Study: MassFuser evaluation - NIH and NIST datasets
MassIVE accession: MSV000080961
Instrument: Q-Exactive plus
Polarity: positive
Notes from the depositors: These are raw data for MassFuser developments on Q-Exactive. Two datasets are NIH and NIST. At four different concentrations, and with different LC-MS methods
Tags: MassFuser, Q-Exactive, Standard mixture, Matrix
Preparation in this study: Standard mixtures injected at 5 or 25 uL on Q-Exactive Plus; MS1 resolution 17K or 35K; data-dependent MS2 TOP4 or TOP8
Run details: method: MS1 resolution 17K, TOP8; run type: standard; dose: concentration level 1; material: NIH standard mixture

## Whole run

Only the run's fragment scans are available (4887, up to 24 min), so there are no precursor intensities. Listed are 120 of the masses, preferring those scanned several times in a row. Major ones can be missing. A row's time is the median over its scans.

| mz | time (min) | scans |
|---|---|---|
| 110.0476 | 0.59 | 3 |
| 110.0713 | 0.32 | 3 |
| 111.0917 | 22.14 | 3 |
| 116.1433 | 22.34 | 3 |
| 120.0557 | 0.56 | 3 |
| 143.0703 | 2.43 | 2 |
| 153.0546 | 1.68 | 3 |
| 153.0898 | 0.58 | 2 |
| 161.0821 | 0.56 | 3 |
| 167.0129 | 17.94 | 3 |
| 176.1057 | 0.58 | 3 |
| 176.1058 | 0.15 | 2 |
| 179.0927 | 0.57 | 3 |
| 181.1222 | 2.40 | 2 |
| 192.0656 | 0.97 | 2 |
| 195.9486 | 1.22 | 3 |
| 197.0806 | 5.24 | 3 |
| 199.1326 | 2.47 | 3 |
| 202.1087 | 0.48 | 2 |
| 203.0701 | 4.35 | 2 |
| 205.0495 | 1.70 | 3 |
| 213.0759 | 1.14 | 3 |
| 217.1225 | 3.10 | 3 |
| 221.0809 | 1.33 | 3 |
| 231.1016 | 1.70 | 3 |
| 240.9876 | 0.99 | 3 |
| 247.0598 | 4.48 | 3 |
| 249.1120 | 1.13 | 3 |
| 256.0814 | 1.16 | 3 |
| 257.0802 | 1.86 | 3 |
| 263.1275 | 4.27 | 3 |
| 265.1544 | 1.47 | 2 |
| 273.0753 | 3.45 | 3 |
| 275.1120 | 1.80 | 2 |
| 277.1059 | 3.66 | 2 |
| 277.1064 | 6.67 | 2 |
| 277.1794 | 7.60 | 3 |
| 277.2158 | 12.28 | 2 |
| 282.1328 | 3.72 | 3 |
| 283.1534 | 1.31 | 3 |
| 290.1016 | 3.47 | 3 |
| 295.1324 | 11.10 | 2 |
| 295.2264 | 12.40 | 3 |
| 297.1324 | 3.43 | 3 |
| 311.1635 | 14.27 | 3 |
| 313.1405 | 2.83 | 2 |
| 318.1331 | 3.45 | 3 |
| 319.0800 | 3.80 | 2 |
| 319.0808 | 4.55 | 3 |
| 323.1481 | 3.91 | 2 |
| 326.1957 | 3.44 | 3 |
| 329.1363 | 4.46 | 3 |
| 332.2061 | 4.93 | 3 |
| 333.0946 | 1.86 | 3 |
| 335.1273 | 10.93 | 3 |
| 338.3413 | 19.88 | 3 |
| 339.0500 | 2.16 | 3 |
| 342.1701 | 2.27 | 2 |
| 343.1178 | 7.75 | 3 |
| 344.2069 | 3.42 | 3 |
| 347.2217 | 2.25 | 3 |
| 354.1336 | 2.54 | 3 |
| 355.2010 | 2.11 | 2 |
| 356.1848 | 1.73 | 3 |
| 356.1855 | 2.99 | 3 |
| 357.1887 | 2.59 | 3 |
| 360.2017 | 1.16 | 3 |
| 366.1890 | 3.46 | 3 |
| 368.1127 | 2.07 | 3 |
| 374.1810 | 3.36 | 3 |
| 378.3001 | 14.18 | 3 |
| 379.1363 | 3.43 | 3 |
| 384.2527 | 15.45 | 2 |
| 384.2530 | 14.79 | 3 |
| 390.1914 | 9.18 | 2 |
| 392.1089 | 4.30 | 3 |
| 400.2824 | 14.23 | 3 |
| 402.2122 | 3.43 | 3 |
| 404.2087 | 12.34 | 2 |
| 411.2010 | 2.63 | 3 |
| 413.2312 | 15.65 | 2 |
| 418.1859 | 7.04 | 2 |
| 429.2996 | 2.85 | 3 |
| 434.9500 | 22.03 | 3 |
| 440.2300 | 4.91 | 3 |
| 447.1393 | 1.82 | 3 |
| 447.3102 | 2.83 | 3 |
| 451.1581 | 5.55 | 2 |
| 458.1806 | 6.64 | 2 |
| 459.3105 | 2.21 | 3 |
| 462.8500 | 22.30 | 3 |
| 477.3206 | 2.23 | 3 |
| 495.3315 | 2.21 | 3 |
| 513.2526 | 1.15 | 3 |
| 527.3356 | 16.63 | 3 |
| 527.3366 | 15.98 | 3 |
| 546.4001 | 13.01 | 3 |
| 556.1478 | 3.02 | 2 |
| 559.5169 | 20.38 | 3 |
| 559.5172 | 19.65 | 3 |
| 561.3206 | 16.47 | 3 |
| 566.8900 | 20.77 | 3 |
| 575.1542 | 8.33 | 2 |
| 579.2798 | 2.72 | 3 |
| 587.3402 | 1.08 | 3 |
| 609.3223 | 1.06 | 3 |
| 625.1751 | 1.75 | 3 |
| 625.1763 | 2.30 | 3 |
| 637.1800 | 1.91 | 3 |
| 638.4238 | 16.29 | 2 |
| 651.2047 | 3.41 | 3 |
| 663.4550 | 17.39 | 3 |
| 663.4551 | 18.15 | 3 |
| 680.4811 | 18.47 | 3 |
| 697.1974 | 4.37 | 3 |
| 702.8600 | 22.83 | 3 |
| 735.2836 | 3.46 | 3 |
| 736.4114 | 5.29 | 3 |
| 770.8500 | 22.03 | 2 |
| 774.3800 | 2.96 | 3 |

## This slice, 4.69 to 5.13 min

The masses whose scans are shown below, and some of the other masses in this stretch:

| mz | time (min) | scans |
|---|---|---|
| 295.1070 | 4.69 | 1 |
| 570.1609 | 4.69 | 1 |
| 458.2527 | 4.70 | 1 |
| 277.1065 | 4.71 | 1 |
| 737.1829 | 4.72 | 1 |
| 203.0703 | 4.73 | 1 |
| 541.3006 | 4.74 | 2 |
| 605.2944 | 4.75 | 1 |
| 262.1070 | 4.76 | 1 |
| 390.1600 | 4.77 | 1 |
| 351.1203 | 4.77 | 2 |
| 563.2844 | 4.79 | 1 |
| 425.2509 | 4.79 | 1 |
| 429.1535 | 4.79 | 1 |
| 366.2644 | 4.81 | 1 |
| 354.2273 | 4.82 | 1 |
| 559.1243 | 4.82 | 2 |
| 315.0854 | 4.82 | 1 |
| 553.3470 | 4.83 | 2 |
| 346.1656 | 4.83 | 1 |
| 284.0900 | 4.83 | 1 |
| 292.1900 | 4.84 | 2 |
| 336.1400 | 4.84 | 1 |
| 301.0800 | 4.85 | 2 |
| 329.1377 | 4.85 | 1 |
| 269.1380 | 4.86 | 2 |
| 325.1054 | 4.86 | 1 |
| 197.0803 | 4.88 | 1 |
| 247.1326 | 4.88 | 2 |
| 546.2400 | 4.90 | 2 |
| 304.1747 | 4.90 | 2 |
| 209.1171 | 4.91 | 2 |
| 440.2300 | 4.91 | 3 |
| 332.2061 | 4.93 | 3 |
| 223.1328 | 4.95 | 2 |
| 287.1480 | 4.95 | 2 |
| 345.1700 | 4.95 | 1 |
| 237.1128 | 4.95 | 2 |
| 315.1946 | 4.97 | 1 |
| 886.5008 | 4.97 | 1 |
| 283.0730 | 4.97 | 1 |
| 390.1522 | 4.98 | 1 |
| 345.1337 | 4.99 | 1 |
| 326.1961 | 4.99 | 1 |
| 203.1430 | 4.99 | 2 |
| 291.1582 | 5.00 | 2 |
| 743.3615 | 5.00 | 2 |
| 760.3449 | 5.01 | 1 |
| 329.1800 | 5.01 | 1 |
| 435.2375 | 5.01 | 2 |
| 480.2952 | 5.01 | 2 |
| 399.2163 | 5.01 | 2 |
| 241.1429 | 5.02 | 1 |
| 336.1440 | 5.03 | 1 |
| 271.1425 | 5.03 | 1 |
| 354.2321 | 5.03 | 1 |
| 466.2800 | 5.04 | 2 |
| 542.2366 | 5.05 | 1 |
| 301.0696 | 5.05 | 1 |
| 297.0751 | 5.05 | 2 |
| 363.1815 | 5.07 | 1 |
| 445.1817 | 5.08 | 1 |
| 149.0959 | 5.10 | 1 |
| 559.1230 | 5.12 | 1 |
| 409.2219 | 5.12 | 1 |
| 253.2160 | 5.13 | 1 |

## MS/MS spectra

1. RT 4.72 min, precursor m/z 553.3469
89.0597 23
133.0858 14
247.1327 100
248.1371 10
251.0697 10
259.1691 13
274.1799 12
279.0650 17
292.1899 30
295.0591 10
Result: Best ion formula, uncertain: C29H49N2O8+. Estimated probability 0.54.
Annotated peaks:
295.0591: C17H11O5+
292.1899: C17H26NO3+
279.0650: C17H11O4+
274.1799: C17H24NO2+
259.1691: C17H23O2+
251.0697: C16H11O3+
247.1327: C15H19O3+

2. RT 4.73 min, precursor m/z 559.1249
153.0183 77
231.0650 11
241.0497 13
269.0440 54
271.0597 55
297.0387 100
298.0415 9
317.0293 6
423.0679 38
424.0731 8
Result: Garcinia biflavonoid 1, C30H22O11, [M+H]+, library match (level 2). SMILES O=C1c2c(O)cc(O)c(C3C(=O)c4c(O)cc(O)cc4OC3c3ccc(O)cc3)c2OC(c2ccc(O)cc2)C1O Could also be O=C1CC(c2ccc(O)cc2)Oc2c1c(O)cc(O)c2C1C(=O)c2c(O)cc(O)cc2OC1c1ccc(O)c(O)c1.
Annotated peaks:
317.0293: C15H9O8+
297.0387: C16H9O6+
271.0597: C15H11O5+
269.0440: C15H9O5+
241.0497: C14H9O4+
231.0650: C13H11O4+
153.0183: C7H5O4+

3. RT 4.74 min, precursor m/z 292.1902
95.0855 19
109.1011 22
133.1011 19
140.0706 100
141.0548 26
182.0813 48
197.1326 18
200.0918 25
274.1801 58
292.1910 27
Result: Best ion formula, uncertain: C17H26NO3+. Estimated probability 0.83.
Annotated peaks:
292.1910: precursor
274.1801: C17H24NO2+ (loss of H2O)
197.1326: C15H17+
182.0813: C9H12NO3+ (loss of C8H14)
141.0548: C7H9O3+ (loss of C10H17N)
140.0706: C7H10NO2+ (loss of C10H16O)
133.1011: C10H13+ (loss of C7H13NO3)
109.1011: C8H13+ (loss of C9H13NO3)
95.0855: C7H11+ (loss of C10H15NO3)

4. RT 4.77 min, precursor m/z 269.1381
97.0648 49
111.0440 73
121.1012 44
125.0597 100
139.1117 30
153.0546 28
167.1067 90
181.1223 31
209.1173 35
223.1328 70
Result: Composition C14H21O5+; not identified further. Estimated probability 1.00.
Annotated peaks:
223.1328: C13H19O3+ (loss of CH2O2)
209.1173: C12H17O3+ (loss of C2H4O2)
181.1223: C11H17O2+ (loss of C3H4O3)
167.1067: C10H15O2+ (loss of C4H6O3)
153.0546: C8H9O3+ (loss of C6H12O2)
139.1117: C9H15O+ (loss of C5H6O4)
125.0597: C7H9O2+ (loss of C7H12O3)
121.1012: C9H13+ (loss of C5H8O5)
111.0440: C6H7O2+ (loss of C8H14O3)
97.0648: C6H9O+ (loss of C8H12O4)

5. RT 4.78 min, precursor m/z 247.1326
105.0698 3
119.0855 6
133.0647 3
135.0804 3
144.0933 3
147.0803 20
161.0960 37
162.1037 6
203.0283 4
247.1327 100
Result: Composition C15H19O3+; not identified further. Estimated probability 1.00.
Annotated peaks:
247.1327: precursor
162.1037: C11H14O+•
161.0960: C11H13O+ (loss of C4H6O2)
147.0803: C10H11O+ (loss of C5H8O2)
135.0804: C9H11O+ (loss of C6H8O2)
133.0647: C9H9O+ (loss of C6H10O2)
119.0855: C9H11+ (loss of C6H8O3)
105.0698: C8H9+ (loss of C7H10O3)

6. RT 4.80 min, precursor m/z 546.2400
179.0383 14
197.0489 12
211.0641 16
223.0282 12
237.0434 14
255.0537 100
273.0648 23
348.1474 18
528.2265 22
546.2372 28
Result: Tentative formulas, best first: C25H42NO8P2+, score 0.30.

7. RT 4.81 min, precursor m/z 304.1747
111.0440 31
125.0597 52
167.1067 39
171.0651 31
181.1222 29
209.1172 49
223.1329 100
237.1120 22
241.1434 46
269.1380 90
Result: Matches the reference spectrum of methyl 2-ethyl-4-[(3R,4R,5S)-5-hydroxy-4,5-dimethyl-2-oxooxolan-3-yl]-2-methyl-3-oxobutanoate. Formula C14H22O6, ion [M+NH4]+, structure CCC(C)(C(=O)CC1C(=O)OC(C)(O)C1C)C(=O)OC. Belongs to Lipids and lipid-like molecules > Fatty Acyls.
Annotated peaks:
269.1380: C14H21O5+ (loss of H2O + NH3)
241.1434: C13H21O4+ (loss of CH5NO2)
237.1120: C13H17O4+
223.1329: C13H19O3+
209.1172: C12H17O3+
181.1222: C11H17O2+ (loss of C3H9NO4)
171.0651: C8H11O4+ (*C(=O)CC1C(=O)OC(C)(O)C1C)
167.1067: C10H15O2+ (loss of C4H11NO4)
125.0597: C7H9O2+ (loss of C7H17NO4)
111.0440: C6H7O2+ (loss of C8H19NO4)

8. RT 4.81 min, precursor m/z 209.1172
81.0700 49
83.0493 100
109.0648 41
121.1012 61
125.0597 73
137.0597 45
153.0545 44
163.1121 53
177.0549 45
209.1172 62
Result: Composition C12H17O3+; not identified further. Estimated probability 1.00.
Annotated peaks:
209.1172: precursor
163.1121: C11H15O+ (loss of CH2O2)
153.0545: C8H9O3+ (loss of C4H8)
137.0597: C8H9O2+ (loss of C4H8O)
125.0597: C7H9O2+ (loss of C5H8O)
121.1012: C9H13+ (loss of C3H4O3)
109.0648: C7H9O+ (loss of C5H8O2)
83.0493: C5H7O+ (loss of C7H10O2)
81.0700: C6H9+ (loss of C6H8O3)

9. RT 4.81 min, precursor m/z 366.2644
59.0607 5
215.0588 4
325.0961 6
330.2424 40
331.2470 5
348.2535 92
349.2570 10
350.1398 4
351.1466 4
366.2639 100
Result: C21H36NO4+; most likely C21H35NO4 as [M+H]+. No structure assigned. Estimated probability 0.76.
Annotated peaks:
366.2639: precursor
348.2535: C21H34NO3+ (loss of H2O)
330.2424: C21H32NO2+ (loss of 2 H2O)

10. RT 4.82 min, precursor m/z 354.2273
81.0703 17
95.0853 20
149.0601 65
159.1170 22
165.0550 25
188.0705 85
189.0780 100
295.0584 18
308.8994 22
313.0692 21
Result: Best ion formula, uncertain: C19H32NO5+. Estimated probability 0.72.
Chance of each structure for C19H28O5 [M+NH4]+:
0.10 miliusane I, COC1CC(=O)C2(CC(=O)OC2C=C(C)CCC=C(C)C)CC1O
0.90 other
Annotated peaks:
189.0780: C11H11NO2+•
188.0705: C11H10NO2+
165.0550: C9H9O3+ (loss of C10H23NO2)
159.1170: C12H15+ (loss of C7H17NO5)
149.0601: C9H9O2+
95.0853: C7H11+
81.0703: C6H9+

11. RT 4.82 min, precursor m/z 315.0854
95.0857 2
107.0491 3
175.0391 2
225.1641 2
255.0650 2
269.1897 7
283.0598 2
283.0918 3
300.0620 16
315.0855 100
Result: C17H15O6+; most likely C17H14O6 as [M+H]+. No structure assigned. Estimated probability 0.93.
Chance of each structure for C17H14O6 [M+H]+:
0.08 COc1ccc(C=C2Oc3cc(O)cc(OC)c3C2=O)cc1O (in silico)
0.03 7,3'-Di-O-methylorobol, COc1cc(O)c2c(=O)c(-c3ccc(O)c(OC)c3)coc2c1
0.89 other
Annotated peaks:
315.0855: precursor
300.0620: C16H12O6+•
283.0598: C16H11O5+ (loss of CH4O)
255.0650: C15H11O4+ (loss of C2H4O2)
175.0391: C10H7O3+ (loss of C7H8O3)
107.0491: C7H7O+

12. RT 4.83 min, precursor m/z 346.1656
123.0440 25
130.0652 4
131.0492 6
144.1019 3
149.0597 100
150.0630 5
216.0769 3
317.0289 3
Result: Composition C19H24NO5+; not identified further. Estimated probability 1.00.
Annotated peaks:
149.0597: C9H9O2+ (loss of C10H15NO3)
131.0492: C9H7O+
123.0440: C7H7O2+

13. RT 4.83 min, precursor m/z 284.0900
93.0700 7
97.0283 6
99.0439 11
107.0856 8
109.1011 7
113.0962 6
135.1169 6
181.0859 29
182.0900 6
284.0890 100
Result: Best ion formula, uncertain: C14H15NNaO4+. This ion alone may not settle the call. Estimated probability 0.65.
Annotated peaks:
284.0890: precursor
181.0859: C10H13O3+ (loss of C4H2NNaO)
109.1011: C8H13+ (loss of C6H2NNaO4)
107.0856: C8H11+ (loss of C6H4NNaO4)
99.0439: C5H7O2+ (loss of C9H8NNaO2)
97.0283: C5H5O2+ (loss of C9H10NNaO2)
93.0700: C7H9+ (loss of C7H6NNaO4)

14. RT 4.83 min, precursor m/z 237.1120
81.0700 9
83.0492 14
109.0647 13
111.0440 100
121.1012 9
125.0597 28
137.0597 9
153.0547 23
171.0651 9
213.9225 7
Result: Best ion formula, uncertain: C13H17O4+. Estimated probability 0.82.
Annotated peaks:
171.0651: C8H11O4+ (loss of C5H6)
153.0547: C8H9O3+ (loss of C5H8O)
137.0597: C8H9O2+ (loss of C5H8O2)
125.0597: C7H9O2+ (loss of C6H8O2)
121.1012: C9H13+ (loss of C4H4O4)
111.0440: C6H7O2+ (loss of C7H10O2)
109.0647: C7H9O+ (loss of C6H8O3)
83.0492: C5H7O+ (loss of C8H10O3)
81.0700: C6H9+ (loss of C7H8O4)

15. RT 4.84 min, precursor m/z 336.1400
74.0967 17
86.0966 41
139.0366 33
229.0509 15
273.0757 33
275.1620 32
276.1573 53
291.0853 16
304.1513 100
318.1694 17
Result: Fragments with one fitting formula: 86.0966 C5H12N+, 74.0967 C4H12N+.

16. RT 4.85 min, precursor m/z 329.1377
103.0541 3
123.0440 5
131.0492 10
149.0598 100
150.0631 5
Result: Composition C19H21O5+; not identified further. This ion alone may not settle the call. Estimated probability 0.95.
Annotated peaks:
149.0598: C9H9O2+ (loss of C10H12O3)
131.0492: C9H7O+ (loss of C10H14O4)
123.0440: C7H7O2+

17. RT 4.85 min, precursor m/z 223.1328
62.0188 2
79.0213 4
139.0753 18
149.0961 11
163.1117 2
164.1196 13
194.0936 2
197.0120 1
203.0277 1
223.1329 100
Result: Best ion formula, uncertain: C13H19O3+. Estimated probability 0.74.
Annotated peaks:
223.1329: precursor
194.0936: C11H14O3+•
164.1196: C11H16O+•
163.1117: C11H15O+ (loss of C2H4O2)
149.0961: C10H13O+ (loss of C3H6O2)
139.0753: C8H11O2+ (loss of C5H8O)

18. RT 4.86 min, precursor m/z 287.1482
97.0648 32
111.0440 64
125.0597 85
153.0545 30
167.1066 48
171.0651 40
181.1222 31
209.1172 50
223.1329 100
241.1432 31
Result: Appears at about the same time as scan 7, and the two masses fit one molecule, C14H22O6, as [M+NH4]+ there and [M+H]+ here. Level 2: methyl 2-ethyl-4-[(3R,4R,5S)-5-hydroxy-4,5-dimethyl-2-oxooxolan-3-yl]-2-methyl-3-oxobutanoate | C14H22O6 | [M+H]+ | CCC(C)(C(=O)CC1C(=O)OC(C)(O)C1C)C(=O)OC. (Lipids and lipid-like molecules > Fatty Acyls).
Annotated peaks:
241.1432: C13H21O4+ (loss of CH2O2)
223.1329: C13H19O3+ (loss of CH2O2 + H2O)
209.1172: C12H17O3+ (loss of C2H6O3)
181.1222: C11H17O2+ (loss of C3H6O4)
171.0651: C8H11O4+ (*C(=O)CC1C(=O)OC(C)(O)C1C)
167.1066: C10H15O2+ (loss of C4H8O4)
153.0545: C8H9O3+ (loss of C6H14O3)
125.0597: C7H9O2+ (loss of C7H14O4)
111.0440: C6H7O2+ (loss of C8H16O4)
97.0648: C6H9O+ (loss of C8H14O5)

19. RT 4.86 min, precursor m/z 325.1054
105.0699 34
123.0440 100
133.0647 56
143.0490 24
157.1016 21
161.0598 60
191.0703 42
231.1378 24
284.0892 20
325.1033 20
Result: Best ion formula, uncertain: C19H17O5+. Estimated probability 0.54.
Chance of each structure for C19H16O5 [M+H]+:
0.26 1,7-bis(3,4-dihydroxyphenyl)hepta-1,4,6-trien-3-one, O=C(C=CC=Cc1ccc(O)c(O)c1)C=Cc1ccc(O)c(O)c1
0.74 other
Annotated peaks:
325.1033: precursor
191.0703: C11H11O3+ (loss of C8H6O2)
161.0598: C10H9O2+ (loss of C9H8O3)
157.1016: C12H13+ (loss of C7H4O5)
143.0490: C10H7O+ (loss of C9H10O4)
133.0647: C9H9O+ (loss of C10H8O4)
123.0440: C7H7O2+
105.0699: C8H9+

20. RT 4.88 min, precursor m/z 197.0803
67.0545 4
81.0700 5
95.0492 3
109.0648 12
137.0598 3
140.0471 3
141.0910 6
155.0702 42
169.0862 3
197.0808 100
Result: Composition C10H13O4+; not identified further. Estimated probability 1.00. Class: Organooxygen compounds. Possibly formed in the source.
Annotated peaks:
197.0808: precursor
169.0862: C9H13O3+ (loss of CO)
155.0702: C8H11O3+ (loss of C2H2O)
141.0910: C8H13O2+ (loss of C2O2)
137.0598: C8H9O2+ (loss of C2H4O2)
109.0648: C7H9O+ (loss of C3H4O3)
95.0492: C6H7O+ (loss of C4H6O3)
81.0700: C6H9+ (loss of C4H4O4)
67.0545: C5H7+ (loss of C5H6O4)

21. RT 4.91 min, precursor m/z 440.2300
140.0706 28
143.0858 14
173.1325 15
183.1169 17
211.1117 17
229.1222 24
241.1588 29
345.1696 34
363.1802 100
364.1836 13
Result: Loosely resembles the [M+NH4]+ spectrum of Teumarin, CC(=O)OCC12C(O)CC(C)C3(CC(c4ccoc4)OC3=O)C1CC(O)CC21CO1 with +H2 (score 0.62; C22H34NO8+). Tentative formulas, best first: C22H34NO8+, score 0.13. Fragments with one fitting formula: 173.1325 C13H17+, 143.0858 C11H11+.

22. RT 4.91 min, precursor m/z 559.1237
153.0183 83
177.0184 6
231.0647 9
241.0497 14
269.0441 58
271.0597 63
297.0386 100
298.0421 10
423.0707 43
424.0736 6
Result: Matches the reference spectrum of Garcinia biflavonoid 1. Formula C30H22O11, ion [M+H]+, structure O=C1c2c(O)cc(O)c(C3C(=O)c4c(O)cc(O)cc4OC3c3ccc(O)cc3)c2OC(c2ccc(O)cc2)C1O. The spectrum does not separate it from O=C1CC(c2ccc(O)cc2)Oc2c1c(O)cc(O)c2C1C(=O)c2c(O)cc(O)cc2OC1c1ccc(O)c(O)c1.
Annotated peaks:
423.0707: C22H15O9+ (loss of C8H8O2)
297.0386: C16H9O6+
271.0597: C15H11O5+
269.0441: C15H9O5+
241.0497: C14H9O4+
231.0647: C13H11O4+
177.0184: C9H5O4+
153.0183: C7H5O4+

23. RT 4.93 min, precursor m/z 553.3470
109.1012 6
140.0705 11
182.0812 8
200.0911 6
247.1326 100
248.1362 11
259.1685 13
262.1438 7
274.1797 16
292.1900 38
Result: Best ion formula, uncertain: C29H49N2O8+. Estimated probability 0.54.
Annotated peaks:
292.1900: C17H26NO3+
274.1797: C17H24NO2+
262.1438: C15H20NO3+
259.1685: C17H23O2+
247.1326: C15H19O3+
200.0911: C9H14NO4+
182.0812: C9H12NO3+
140.0705: C7H10NO2+
109.1012: C8H13+

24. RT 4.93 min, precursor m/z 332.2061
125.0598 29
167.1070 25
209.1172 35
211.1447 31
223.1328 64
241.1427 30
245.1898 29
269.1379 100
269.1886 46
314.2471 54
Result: Best ion formula, uncertain: C16H30NO6+. Estimated probability 0.67.
Annotated peaks:
269.1379: C14H21O5+
241.1427: C13H21O4+ (loss of C3H9NO2)
223.1328: C13H19O3+
167.1070: C10H15O2+ (loss of C6H15NO4)
125.0598: C7H9O2+

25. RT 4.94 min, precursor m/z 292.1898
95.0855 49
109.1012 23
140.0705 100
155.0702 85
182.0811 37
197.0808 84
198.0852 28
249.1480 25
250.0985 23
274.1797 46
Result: Best ion formula, uncertain: C17H26NO3+. Estimated probability 0.52.
Annotated peaks:
274.1797: C17H24NO2+ (loss of H2O)
249.1480: C15H21O3+ (loss of C2H5N)
182.0811: C9H12NO3+ (loss of C8H14)
155.0702: C8H11O3+ (loss of C9H15N)
140.0705: C7H10NO2+ (loss of C10H16O)
109.1012: C8H13+ (loss of C9H13NO3)
95.0855: C7H11+ (loss of C10H15NO3)

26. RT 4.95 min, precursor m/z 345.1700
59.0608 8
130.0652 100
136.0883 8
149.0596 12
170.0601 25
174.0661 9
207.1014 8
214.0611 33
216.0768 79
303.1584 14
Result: Losses from the precursor: C2H2O to 303.1584. Fragments with one fitting formula: 130.0652 C9H8N+, 59.0608 C2H7N2+.

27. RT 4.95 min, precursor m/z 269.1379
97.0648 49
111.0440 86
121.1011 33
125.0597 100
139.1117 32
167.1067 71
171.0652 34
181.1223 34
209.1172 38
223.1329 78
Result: Comes out with scan 7, and the two masses fit one molecule, C14H22O6, as [M+NH4]+ there and [M+H-H2O]+ here. The ion is then C14H21O5+.
Annotated peaks:
223.1329: C13H19O3+ (loss of CH2O2)
209.1172: C12H17O3+ (loss of C2H4O2)
181.1223: C11H17O2+ (loss of C3H4O3)
171.0652: C8H11O4+ (loss of C6H10O)
167.1067: C10H15O2+ (loss of C4H6O3)
139.1117: C9H15O+ (loss of C5H6O4)
125.0597: C7H9O2+ (loss of C7H12O3)
121.1011: C9H13+ (loss of C5H8O5)
111.0440: C6H7O2+ (loss of C8H14O3)
97.0648: C6H9O+ (loss of C8H12O4)

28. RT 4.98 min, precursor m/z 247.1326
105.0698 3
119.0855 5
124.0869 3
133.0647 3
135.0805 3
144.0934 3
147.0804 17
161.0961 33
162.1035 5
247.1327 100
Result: Composition C15H19O3+; not identified further. Estimated probability 1.00.
Annotated peaks:
247.1327: precursor
162.1035: C11H14O+•
161.0961: C11H13O+ (loss of C4H6O2)
147.0804: C10H11O+ (loss of C5H8O2)
144.0934: C11H12+•
135.0805: C9H11O+ (loss of C6H8O2)
133.0647: C9H9O+ (loss of C6H10O2)
119.0855: C9H11+ (loss of C6H8O3)
105.0698: C8H9+ (loss of C7H10O3)

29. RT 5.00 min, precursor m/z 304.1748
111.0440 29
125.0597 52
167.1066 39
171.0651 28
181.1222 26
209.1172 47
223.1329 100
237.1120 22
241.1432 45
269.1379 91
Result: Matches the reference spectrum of methyl 2-ethyl-4-[(3R,4R,5S)-5-hydroxy-4,5-dimethyl-2-oxooxolan-3-yl]-2-methyl-3-oxobutanoate. Formula C14H22O6, ion [M+NH4]+, structure O=C(CC1C(=O)OC(C)(O)C1C)C(C)(CC)C(=O)OC.
Annotated peaks:
269.1379: C14H21O5+ (loss of H2O + NH3)
241.1432: C13H21O4+ (loss of CH5NO2)
237.1120: C13H17O4+
223.1329: C13H19O3+
209.1172: C12H17O3+
181.1222: C11H17O2+ (loss of C3H9NO4)
171.0651: C8H11O4+ (*C(=O)CC1C(=O)OC(C)(O)C1C)
167.1066: C10H15O2+ (loss of C4H11NO4)
125.0597: C7H9O2+ (loss of C7H17NO4)
111.0440: C6H7O2+ (loss of C8H19NO4)

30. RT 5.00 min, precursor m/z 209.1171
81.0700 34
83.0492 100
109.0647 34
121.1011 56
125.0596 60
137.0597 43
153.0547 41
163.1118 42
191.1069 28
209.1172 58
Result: Composition C12H17O3+; not identified further. Estimated probability 1.00.
Annotated peaks:
209.1172: precursor
191.1069: C12H15O2+ (loss of H2O)
163.1118: C11H15O+ (loss of CH2O2)
153.0547: C8H9O3+ (loss of C4H8)
137.0597: C8H9O2+ (loss of C4H8O)
125.0596: C7H9O2+ (loss of C5H8O)
121.1011: C9H13+ (loss of C3H4O3)
109.0647: C7H9O+ (loss of C5H8O2)
83.0492: C5H7O+ (loss of C7H10O2)
81.0700: C6H9+ (loss of C6H8O3)

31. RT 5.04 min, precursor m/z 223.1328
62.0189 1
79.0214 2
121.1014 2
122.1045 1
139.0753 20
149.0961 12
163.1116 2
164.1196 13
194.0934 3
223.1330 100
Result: Best ion formula, uncertain: C13H19O3+. Estimated probability 0.74.
Annotated peaks:
223.1330: precursor
194.0934: C11H14O3+•
164.1196: C11H16O+•
163.1116: C11H15O+ (loss of C2H4O2)
149.0961: C10H13O+ (loss of C3H6O2)
139.0753: C8H11O2+ (loss of C5H8O)
121.1014: C9H13+ (loss of C4H6O3)

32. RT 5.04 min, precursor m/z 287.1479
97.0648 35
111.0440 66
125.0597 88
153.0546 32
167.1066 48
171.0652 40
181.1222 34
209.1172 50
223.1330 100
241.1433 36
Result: This mass peaks at the same time as that of scan 7, and together they fit one molecule, C14H22O6, as [M+NH4]+ there and [M+H]+ here. Level 2: methyl 2-ethyl-4-[(3R,4R,5S)-5-hydroxy-4,5-dimethyl-2-oxooxolan-3-yl]-2-methyl-3-oxobutanoate | C14H22O6 | [M+H]+ | CCC(C)(C(=O)CC1C(=O)OC(C)(O)C1C)C(=O)OC.
Annotated peaks:
241.1433: C13H21O4+ (loss of CH2O2)
223.1330: C13H19O3+ (loss of CH2O2 + H2O)
209.1172: C12H17O3+ (loss of C2H6O3)
181.1222: C11H17O2+ (loss of C3H6O4)
171.0652: C8H11O4+ (*C(=O)CC1C(=O)OC(C)(O)C1C)
167.1066: C10H15O2+ (loss of C4H8O4)
153.0546: C8H9O3+ (loss of C6H14O3)
125.0597: C7H9O2+ (loss of C7H14O4)
111.0440: C6H7O2+ (loss of C8H16O4)
97.0648: C6H9O+ (loss of C8H14O5)

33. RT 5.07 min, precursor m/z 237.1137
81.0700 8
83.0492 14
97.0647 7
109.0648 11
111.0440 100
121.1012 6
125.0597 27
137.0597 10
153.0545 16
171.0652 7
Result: Best ion formula, uncertain: C13H17O4+. Estimated probability 0.82.
Annotated peaks:
171.0652: C8H11O4+ (loss of C5H6)
153.0545: C8H9O3+ (loss of C5H8O)
137.0597: C8H9O2+ (loss of C5H8O2)
125.0597: C7H9O2+ (loss of C6H8O2)
121.1012: C9H13+ (loss of C4H4O4)
111.0440: C6H7O2+ (loss of C7H10O2)
109.0648: C7H9O+ (loss of C6H8O3)
97.0647: C6H9O+ (loss of C7H8O3)
83.0492: C5H7O+ (loss of C8H10O3)
81.0700: C6H9+ (loss of C7H8O4)

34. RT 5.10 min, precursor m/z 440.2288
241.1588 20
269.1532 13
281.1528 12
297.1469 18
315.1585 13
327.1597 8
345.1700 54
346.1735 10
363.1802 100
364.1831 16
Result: C22H34NO8+; most likely C22H30O8 as [M+NH4]+. No structure assigned. Estimated probability 0.97. Class: Prenol lipids.
Annotated peaks:
363.1802: C20H27O6+ (loss of C2H7NO2)
345.1700: C20H25O5+
327.1597: C20H23O4+
315.1585: C19H23O4+
297.1469: C19H21O3+
281.1528: C19H21O2+
241.1588: C17H21O+ (loss of C5H13NO7)

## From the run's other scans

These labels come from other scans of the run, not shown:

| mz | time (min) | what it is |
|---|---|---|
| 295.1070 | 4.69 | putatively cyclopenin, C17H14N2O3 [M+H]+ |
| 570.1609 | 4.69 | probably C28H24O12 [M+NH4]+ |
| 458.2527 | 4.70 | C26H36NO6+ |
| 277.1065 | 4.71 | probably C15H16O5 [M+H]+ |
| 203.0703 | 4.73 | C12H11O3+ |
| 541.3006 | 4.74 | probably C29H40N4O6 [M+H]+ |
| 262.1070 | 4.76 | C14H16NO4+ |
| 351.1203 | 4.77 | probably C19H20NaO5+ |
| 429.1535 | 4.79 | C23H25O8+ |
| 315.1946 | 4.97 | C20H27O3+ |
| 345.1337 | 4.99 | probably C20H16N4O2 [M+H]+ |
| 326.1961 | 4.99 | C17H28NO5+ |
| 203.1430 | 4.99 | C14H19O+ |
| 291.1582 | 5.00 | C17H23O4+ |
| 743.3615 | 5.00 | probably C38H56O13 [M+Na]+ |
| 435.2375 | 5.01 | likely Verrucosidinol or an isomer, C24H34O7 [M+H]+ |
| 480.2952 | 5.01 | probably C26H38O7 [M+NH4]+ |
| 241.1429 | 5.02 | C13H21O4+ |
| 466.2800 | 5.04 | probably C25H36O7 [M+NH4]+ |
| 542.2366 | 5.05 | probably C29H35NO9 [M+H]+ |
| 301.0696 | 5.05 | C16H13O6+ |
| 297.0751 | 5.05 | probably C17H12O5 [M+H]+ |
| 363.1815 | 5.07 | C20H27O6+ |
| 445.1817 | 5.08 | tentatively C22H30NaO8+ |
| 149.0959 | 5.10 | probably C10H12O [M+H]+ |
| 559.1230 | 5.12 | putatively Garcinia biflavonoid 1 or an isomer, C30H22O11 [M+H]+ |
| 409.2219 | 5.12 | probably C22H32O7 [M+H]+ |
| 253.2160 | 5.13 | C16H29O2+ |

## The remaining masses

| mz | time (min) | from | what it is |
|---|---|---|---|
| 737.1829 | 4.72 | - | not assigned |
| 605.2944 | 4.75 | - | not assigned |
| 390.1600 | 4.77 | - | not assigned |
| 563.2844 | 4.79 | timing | probably [M+Na]+ of the molecule that gives 541.3006 (C29H40N4O6) |
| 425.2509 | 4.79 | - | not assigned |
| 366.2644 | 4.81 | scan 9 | probably C21H35NO4 [M+H]+ |
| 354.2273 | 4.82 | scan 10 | tentatively C19H32NO5+ |
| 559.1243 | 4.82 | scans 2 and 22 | putatively Garcinia biflavonoid 1 or an isomer, C30H22O11 [M+H]+ |
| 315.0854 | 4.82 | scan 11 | probably C17H14O6 [M+H]+ |
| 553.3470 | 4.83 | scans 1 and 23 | tentatively C29H49N2O8+ |
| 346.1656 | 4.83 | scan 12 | C19H24NO5+ |
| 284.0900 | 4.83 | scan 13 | tentatively C14H15NNaO4+ |
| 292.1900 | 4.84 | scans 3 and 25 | tentatively C17H26NO3+ |
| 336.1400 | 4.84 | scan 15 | not assigned |
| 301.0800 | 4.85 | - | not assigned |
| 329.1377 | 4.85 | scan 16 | probably C19H21O5+ |
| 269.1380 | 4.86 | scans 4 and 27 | C14H21O5+ |
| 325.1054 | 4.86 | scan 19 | tentatively C19H17O5+ |
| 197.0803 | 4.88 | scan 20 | C10H13O4+ |
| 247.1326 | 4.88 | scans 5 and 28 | C15H19O3+ |
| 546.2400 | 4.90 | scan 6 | not assigned |
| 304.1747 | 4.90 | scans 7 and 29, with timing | probably [M+NH4]+ of the molecule that gives 287.1480 (C14H22O6) |
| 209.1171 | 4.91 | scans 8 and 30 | C12H17O3+ |
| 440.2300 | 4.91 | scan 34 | probably C22H30O8 [M+NH4]+ |
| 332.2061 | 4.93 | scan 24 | tentatively C16H30NO6+ |
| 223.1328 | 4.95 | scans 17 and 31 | tentatively C13H19O3+ |
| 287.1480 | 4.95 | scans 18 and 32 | putatively methyl 2-ethyl-4-[(3R,4R,5S)-5-hydroxy-4,5-dimethyl-2-oxooxolan-3-yl]-2-methyl-3-oxobutanoate, C14H22O6 [M+H]+ |
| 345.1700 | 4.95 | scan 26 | not assigned |
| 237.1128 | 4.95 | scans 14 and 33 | tentatively C13H17O4+ |
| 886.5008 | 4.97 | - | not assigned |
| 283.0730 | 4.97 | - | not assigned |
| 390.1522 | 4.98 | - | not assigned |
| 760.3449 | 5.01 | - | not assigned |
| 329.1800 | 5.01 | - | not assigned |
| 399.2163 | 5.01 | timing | probably [M+H-2H2O]+ of the molecule that gives 435.2375 (likely Verrucosidinol or an isomer) |
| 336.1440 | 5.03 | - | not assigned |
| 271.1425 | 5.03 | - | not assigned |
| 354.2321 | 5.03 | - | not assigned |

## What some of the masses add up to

- At 4.74 min, 2 masses probably come from one molecule, C29H40N4O6: 541.3006 [M+H]+ and 563.2844 [M+Na]+.
- At 4.95 min, 2 masses probably come from one molecule, putatively methyl 2-ethyl-4-[(3R,4R,5S)-5-hydroxy-4,5-dimethyl-2-oxooxolan-3-yl]-2-methyl-3-oxobutanoate (C14H22O6): 287.1480 [M+H]+ and 304.1747 [M+NH4]+.
- At 5.01 min, 2 masses probably come from one molecule, likely Verrucosidinol or an isomer (C24H34O7): 435.2375 [M+H]+ and 399.2163 [M+H-2H2O]+.